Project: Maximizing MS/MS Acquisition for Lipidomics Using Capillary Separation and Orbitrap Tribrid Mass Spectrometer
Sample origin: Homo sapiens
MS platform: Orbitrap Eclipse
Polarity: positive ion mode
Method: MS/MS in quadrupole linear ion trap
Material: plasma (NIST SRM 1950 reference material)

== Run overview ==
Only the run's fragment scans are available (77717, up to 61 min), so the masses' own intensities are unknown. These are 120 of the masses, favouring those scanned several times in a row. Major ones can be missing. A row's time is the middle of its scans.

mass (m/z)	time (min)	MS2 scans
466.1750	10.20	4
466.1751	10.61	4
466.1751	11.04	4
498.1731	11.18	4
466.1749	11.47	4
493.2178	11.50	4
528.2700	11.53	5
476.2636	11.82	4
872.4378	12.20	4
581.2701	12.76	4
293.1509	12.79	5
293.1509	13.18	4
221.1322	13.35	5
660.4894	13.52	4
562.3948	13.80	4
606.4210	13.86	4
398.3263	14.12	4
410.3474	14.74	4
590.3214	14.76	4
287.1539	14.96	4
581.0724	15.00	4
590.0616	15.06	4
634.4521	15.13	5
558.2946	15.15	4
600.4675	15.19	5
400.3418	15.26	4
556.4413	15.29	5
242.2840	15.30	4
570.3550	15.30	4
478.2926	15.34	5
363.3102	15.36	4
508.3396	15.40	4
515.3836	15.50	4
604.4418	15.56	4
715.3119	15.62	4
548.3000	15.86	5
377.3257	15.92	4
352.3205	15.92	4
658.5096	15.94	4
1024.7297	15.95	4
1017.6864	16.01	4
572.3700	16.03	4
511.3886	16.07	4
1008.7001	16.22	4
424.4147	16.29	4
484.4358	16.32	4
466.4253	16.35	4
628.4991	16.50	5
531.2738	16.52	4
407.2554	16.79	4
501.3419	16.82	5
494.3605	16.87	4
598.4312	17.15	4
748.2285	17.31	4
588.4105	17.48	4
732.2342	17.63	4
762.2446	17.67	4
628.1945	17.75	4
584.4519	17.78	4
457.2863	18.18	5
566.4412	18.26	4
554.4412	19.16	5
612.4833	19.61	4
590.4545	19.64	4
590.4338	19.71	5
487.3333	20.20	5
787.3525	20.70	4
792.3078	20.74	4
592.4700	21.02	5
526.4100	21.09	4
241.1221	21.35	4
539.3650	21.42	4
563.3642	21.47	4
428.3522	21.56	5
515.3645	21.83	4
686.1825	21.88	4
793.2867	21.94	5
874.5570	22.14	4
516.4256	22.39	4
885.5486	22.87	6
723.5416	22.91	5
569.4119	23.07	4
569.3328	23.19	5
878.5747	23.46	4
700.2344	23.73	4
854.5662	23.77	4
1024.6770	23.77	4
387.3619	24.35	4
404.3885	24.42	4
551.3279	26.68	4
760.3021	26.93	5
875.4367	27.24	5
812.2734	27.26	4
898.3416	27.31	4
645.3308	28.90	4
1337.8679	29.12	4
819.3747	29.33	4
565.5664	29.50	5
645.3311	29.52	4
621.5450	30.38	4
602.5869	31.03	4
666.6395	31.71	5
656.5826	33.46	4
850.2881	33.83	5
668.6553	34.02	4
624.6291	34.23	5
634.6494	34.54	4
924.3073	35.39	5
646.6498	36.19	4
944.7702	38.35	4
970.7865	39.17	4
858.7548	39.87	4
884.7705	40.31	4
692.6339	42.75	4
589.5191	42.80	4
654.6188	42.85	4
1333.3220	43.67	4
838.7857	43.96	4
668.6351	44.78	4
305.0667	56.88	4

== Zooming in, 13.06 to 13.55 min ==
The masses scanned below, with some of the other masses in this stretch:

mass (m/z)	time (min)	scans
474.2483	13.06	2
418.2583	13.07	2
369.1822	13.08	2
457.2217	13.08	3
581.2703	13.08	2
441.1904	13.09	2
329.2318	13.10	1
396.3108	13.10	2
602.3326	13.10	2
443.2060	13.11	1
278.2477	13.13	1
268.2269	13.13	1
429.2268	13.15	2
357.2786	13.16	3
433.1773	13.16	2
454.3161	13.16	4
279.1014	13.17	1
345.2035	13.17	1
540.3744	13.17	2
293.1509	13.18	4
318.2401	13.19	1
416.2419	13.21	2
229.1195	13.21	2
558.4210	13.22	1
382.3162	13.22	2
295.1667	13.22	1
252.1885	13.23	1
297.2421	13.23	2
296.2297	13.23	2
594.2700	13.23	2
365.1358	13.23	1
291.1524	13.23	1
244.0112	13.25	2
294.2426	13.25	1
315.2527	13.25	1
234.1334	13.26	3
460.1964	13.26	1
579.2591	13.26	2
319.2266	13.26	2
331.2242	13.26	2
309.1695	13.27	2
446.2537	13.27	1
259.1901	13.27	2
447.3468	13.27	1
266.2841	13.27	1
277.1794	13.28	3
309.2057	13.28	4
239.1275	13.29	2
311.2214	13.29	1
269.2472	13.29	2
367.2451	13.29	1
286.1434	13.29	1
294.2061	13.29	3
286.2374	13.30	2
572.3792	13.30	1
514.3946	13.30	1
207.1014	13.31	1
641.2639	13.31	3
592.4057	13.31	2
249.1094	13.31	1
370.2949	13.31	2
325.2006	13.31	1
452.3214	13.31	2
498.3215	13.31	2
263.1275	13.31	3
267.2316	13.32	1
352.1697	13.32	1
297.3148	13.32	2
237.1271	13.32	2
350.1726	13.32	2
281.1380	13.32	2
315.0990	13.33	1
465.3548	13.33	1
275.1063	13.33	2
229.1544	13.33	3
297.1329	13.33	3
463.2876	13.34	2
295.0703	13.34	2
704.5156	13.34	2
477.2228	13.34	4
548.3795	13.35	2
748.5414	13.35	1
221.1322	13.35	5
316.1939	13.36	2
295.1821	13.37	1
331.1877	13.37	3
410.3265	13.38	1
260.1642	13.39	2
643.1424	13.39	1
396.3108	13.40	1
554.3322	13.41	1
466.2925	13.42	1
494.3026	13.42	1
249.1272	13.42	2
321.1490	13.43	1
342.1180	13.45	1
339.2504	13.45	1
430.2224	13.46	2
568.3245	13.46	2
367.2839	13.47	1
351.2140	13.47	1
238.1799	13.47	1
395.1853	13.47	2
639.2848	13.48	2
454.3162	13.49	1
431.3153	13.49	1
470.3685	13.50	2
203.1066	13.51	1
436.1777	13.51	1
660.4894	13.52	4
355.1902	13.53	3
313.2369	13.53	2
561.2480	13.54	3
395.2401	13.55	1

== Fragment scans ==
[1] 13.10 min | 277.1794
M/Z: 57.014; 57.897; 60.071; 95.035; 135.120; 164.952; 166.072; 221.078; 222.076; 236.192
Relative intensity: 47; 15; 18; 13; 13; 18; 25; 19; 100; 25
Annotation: Ion formula probably C17H25O3+. Another ion of the same compound would help confirm this. Some main peaks are unassigned, so the spectrum may be mixed.

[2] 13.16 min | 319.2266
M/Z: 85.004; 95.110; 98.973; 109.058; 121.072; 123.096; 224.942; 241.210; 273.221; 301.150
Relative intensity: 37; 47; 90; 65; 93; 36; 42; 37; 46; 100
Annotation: Ion formula probably C20H31O3+.

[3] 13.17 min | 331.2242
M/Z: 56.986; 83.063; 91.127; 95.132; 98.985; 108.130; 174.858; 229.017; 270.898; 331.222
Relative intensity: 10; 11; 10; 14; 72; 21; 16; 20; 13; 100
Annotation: No confident match or formula.

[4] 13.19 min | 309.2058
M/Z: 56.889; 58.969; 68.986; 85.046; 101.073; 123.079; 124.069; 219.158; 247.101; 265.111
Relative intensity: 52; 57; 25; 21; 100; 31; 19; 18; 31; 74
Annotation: Composition C18H29O4+; not identified further. A better scan would help confirm this. Some main peaks are unassigned, so the spectrum may be mixed.

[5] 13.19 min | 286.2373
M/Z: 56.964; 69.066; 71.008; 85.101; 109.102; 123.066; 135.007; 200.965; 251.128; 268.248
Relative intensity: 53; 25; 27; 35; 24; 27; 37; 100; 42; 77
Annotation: Unassigned.

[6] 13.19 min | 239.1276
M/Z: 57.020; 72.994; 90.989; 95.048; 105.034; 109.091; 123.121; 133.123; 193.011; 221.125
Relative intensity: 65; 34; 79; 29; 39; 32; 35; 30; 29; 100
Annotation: Ion formula probably C13H19O4+. Another ion of the same compound would help confirm this. Some main peaks are unassigned, so the spectrum may be mixed.

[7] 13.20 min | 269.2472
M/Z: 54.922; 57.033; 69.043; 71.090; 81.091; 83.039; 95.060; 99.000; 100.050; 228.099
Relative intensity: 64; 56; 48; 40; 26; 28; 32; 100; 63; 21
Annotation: Unassigned.

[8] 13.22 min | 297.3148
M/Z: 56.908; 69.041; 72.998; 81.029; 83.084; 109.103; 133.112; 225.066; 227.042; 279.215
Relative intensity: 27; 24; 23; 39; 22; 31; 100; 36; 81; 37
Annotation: Unassigned.

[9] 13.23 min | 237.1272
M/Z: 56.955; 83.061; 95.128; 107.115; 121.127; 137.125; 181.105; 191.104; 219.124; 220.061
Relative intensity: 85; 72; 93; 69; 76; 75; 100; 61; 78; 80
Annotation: No confident match or formula.

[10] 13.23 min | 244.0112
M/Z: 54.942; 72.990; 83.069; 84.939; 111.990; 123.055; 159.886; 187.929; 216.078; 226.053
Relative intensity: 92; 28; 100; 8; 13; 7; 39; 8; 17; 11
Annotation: Unknown.

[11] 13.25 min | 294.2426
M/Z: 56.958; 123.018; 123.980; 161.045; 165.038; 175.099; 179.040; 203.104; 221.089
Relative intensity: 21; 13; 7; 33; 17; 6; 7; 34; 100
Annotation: Ion formula probably C18H32NO2+. Some main peaks are unassigned, so the spectrum may be mixed.

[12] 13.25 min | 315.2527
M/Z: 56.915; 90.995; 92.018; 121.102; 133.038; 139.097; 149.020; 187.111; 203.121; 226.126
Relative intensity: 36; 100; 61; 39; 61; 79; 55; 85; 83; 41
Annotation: Ion formula probably C18H35O4+. A better scan would help confirm this. Some main peaks are unassigned, so the spectrum may be mixed.

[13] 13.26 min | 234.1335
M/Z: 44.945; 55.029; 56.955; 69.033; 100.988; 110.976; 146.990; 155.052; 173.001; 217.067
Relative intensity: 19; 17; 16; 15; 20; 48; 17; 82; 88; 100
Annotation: Unassigned.

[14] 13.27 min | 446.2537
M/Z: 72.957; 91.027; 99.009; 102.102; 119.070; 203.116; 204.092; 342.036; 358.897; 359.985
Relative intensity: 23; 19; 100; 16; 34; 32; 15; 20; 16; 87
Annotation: Unknown.

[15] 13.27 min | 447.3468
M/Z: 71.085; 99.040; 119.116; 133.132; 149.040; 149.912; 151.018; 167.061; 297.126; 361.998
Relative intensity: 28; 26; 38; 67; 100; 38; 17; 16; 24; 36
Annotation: Ion formula probably C28H47O4+. Some main peaks are unassigned, so the spectrum may be mixed.

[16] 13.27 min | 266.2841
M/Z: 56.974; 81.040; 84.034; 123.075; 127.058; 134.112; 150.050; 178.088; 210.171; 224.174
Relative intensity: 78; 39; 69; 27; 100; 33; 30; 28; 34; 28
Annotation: Ion formula probably C18H36N+.

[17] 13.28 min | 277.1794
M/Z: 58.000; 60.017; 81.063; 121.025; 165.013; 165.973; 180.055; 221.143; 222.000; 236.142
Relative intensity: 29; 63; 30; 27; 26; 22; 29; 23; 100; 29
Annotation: Ion formula probably C17H25O3+. A better scan would help confirm this. Some main peaks are unassigned, so the spectrum may be mixed.

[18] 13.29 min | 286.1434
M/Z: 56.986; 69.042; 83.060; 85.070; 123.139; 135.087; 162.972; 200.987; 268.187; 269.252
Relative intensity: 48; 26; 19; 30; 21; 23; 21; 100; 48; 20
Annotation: Ion formula probably C17H20NO3+. A better scan would help confirm this. Some main peaks are unassigned, so the spectrum may be mixed.

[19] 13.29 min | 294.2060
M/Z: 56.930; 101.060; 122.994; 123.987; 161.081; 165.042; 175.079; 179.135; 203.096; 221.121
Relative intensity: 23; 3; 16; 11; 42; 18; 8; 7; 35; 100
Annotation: Ion formula probably C17H28NO3+. Some main peaks are unassigned, so the spectrum may be mixed.

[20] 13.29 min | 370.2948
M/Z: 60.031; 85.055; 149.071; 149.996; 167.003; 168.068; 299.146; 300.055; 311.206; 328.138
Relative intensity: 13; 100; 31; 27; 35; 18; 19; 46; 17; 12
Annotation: Composition C21H40NO4+; not identified further. A better scan would help confirm this. Some main peaks are unassigned, so the spectrum may be mixed.

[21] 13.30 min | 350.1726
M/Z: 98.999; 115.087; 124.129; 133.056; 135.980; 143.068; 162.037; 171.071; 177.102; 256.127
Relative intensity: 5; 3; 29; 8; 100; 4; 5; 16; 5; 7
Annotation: Ion formula probably C17H29KNO4+. Another ion of the same compound would help confirm this. Estimated probability 0.74.
Fragment ions:
135.980: C4H3KNO2+

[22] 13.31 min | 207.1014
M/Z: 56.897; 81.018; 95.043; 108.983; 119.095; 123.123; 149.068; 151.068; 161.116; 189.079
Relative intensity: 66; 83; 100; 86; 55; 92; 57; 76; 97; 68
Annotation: No annotation.

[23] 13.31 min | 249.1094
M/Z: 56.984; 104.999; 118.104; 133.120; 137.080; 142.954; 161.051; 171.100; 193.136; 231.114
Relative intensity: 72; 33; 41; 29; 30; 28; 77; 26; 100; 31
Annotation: Ion formula probably C12H18NaO4+. Another ion of the same compound would help confirm this. Some main peaks are unassigned, so the spectrum may be mixed.

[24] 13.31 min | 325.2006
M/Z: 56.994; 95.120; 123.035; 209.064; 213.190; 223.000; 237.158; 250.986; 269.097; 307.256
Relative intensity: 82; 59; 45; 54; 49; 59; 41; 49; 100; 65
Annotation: No confident match or formula.

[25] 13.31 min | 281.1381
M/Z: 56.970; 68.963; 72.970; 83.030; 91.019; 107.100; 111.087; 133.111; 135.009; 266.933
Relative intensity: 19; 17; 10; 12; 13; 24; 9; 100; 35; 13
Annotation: Composition C15H21O5+; not identified further. A better scan would help confirm this. Some main peaks are unassigned, so the spectrum may be mixed.

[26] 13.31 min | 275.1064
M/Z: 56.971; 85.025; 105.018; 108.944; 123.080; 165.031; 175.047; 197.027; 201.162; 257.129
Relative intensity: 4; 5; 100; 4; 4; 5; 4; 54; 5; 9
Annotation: Ion formula probably C19H15O2+. A better scan would help confirm this. Some main peaks are unassigned, so the spectrum may be mixed.

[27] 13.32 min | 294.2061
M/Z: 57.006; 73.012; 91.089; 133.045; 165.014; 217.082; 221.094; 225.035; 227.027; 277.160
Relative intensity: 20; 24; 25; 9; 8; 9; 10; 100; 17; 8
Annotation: Ion formula probably C17H28NO3+. Some main peaks are unassigned, so the spectrum may be mixed.

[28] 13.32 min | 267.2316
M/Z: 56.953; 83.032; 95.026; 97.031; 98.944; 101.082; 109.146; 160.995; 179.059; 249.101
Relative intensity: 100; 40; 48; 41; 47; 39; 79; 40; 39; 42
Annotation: Ion formula probably C17H31O2+. Some main peaks are unassigned, so the spectrum may be mixed.

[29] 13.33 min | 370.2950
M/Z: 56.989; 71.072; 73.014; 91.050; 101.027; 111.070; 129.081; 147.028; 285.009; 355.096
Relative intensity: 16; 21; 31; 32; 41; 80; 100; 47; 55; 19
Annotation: Composition C21H40NO4+; not identified further. A better scan would help confirm this. Some main peaks are unassigned, so the spectrum may be mixed.

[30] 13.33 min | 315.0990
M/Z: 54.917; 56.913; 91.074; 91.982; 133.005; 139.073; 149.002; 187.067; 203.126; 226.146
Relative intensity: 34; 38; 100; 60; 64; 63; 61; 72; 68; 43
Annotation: No annotation.

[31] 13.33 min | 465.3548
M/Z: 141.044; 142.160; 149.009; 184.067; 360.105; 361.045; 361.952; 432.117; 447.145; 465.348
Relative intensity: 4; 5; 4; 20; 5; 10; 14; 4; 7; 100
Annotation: No annotation.

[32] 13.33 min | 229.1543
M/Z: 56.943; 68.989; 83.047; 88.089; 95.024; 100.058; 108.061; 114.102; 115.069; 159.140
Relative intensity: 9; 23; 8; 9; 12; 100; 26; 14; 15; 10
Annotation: Ion formula probably C11H21N2O3+. A better scan would help confirm this. Some main peaks are unassigned, so the spectrum may be mixed.

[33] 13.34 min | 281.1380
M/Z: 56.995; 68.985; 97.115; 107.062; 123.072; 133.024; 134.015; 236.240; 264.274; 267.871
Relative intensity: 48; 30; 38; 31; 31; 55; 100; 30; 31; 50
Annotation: Composition C15H21O5+; not identified further. A better scan would help confirm this. Some main peaks are unassigned, so the spectrum may be mixed.

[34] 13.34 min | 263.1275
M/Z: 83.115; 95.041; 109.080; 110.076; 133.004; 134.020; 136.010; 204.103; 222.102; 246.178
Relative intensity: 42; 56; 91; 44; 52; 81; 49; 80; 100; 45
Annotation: Not annotated.

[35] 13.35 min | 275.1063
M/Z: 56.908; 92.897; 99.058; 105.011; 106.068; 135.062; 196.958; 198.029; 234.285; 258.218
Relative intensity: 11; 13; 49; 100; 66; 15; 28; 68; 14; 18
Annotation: Composition C19H15O2+; not identified further. A better scan would help confirm this. Some main peaks are unassigned, so the spectrum may be mixed.

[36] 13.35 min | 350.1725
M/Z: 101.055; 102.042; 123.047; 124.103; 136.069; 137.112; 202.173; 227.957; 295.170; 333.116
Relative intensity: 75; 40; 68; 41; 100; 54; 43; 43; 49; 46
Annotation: Ion formula probably C17H29KNO4+. Another ion of the same compound would help confirm this. Some main peaks are unassigned, so the spectrum may be mixed.

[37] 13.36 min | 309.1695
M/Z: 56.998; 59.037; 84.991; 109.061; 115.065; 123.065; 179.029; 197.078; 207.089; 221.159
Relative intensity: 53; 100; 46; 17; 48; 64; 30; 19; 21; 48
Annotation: Not annotated.

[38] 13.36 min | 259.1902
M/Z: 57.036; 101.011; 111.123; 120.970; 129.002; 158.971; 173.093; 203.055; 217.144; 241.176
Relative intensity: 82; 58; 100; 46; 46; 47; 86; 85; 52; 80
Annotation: Unknown.

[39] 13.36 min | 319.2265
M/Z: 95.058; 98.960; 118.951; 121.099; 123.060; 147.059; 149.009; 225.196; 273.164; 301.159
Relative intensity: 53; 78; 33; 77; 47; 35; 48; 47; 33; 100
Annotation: Ion formula probably C20H31O3+.

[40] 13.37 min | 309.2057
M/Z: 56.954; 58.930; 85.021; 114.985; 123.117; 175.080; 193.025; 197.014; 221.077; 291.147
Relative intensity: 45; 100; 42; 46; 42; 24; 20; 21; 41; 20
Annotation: Composition C18H29O4+; not identified further. A better scan would help confirm this. Some main peaks are unassigned, so the spectrum may be mixed.

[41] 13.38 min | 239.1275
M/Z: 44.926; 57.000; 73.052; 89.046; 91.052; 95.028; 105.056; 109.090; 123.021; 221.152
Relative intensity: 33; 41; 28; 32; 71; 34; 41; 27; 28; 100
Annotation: Unknown.

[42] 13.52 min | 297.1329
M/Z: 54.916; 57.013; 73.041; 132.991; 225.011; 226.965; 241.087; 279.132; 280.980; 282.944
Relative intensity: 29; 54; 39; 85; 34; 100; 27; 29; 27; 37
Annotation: Not annotated.

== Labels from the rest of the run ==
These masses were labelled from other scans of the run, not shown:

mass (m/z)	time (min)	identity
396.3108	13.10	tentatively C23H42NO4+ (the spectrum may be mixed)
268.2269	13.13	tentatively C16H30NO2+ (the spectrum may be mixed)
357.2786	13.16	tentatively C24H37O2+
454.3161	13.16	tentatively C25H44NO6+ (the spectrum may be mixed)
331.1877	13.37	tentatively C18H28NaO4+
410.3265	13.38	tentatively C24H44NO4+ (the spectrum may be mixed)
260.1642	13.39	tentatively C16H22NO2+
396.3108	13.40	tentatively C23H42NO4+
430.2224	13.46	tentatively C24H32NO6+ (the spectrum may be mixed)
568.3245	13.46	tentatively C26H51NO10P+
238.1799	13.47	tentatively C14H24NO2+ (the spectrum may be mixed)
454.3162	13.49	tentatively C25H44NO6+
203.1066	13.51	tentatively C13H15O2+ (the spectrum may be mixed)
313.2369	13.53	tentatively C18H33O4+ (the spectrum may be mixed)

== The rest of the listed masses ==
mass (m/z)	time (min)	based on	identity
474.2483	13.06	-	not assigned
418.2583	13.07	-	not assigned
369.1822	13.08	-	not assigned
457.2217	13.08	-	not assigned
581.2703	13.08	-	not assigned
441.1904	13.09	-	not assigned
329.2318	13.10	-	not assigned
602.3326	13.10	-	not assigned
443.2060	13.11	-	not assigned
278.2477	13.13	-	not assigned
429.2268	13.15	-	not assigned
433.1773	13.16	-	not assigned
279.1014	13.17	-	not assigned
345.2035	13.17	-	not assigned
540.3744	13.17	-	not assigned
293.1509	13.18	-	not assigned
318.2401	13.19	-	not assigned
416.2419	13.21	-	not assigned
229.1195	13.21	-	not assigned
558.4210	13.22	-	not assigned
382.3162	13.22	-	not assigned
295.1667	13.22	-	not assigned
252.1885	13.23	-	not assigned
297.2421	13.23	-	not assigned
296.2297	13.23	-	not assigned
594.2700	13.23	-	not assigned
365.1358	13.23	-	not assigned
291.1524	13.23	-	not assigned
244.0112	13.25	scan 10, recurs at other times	not assigned (perhaps background, or a peak's tail)
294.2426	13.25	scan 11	tentatively C18H32NO2+ (the spectrum may be mixed)
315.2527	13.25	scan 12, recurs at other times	tentatively C18H35O4+ (the spectrum may be mixed) (perhaps background, or a peak's tail)
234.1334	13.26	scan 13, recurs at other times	not assigned (perhaps background, or a peak's tail)
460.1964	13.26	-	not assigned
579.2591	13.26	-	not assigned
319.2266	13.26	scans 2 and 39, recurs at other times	tentatively C20H31O3+ (perhaps background, or a peak's tail)
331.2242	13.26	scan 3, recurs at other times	not assigned (perhaps background, or a peak's tail)
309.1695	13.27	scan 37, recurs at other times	not assigned (perhaps background, or a peak's tail)
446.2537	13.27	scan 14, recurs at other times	not assigned (perhaps background, or a peak's tail)
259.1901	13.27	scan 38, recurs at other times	not assigned (perhaps background, or a peak's tail)
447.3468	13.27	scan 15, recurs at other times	tentatively C28H47O4+ (the spectrum may be mixed) (perhaps background, or a peak's tail)
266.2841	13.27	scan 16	tentatively C18H36N+
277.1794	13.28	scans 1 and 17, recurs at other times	tentatively C17H25O3+ (the spectrum may be mixed) (perhaps background, or a peak's tail)
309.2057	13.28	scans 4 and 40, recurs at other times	probably C18H29O4+ (the spectrum may be mixed) (perhaps background, or a peak's tail)
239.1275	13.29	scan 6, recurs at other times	tentatively C13H19O4+ (the spectrum may be mixed) (perhaps background, or a peak's tail)
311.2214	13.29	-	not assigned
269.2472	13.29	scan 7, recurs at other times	not assigned (perhaps background, or a peak's tail)
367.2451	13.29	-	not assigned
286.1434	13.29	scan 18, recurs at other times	tentatively C17H20NO3+ (the spectrum may be mixed) (perhaps background, or a peak's tail)
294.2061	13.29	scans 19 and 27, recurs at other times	tentatively C17H28NO3+ (the spectrum may be mixed) (perhaps background, or a peak's tail)
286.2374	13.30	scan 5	not assigned
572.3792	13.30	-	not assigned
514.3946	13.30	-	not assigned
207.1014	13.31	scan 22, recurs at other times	not assigned (perhaps background, or a peak's tail)
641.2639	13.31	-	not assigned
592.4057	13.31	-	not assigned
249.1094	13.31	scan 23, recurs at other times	tentatively C12H18NaO4+ (the spectrum may be mixed) (perhaps background, or a peak's tail)
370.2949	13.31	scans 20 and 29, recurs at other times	probably C21H40NO4+ (the spectrum may be mixed) (perhaps background, or a peak's tail)
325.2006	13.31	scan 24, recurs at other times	not assigned (perhaps background, or a peak's tail)
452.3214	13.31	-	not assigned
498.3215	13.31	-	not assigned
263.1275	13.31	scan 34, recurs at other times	not assigned (perhaps background, or a peak's tail)
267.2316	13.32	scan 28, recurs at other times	tentatively C17H31O2+ (the spectrum may be mixed) (perhaps background, or a peak's tail)
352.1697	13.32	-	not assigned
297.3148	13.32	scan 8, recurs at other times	not assigned (perhaps background, or a peak's tail)
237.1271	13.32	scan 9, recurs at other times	not assigned (perhaps background, or a peak's tail)
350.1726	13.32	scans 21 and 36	tentatively C17H29KNO4+
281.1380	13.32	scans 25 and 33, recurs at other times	probably C15H21O5+ (the spectrum may be mixed) (perhaps background, or a peak's tail)
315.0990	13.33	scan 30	not assigned
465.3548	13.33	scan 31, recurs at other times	not assigned (perhaps background, or a peak's tail)
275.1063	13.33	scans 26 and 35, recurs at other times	tentatively C19H15O2+ (the spectrum may be mixed) (perhaps background, or a peak's tail)
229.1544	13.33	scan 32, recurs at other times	tentatively C11H21N2O3+ (the spectrum may be mixed) (perhaps background, or a peak's tail)
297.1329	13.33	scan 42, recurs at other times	not assigned (perhaps background, or a peak's tail)
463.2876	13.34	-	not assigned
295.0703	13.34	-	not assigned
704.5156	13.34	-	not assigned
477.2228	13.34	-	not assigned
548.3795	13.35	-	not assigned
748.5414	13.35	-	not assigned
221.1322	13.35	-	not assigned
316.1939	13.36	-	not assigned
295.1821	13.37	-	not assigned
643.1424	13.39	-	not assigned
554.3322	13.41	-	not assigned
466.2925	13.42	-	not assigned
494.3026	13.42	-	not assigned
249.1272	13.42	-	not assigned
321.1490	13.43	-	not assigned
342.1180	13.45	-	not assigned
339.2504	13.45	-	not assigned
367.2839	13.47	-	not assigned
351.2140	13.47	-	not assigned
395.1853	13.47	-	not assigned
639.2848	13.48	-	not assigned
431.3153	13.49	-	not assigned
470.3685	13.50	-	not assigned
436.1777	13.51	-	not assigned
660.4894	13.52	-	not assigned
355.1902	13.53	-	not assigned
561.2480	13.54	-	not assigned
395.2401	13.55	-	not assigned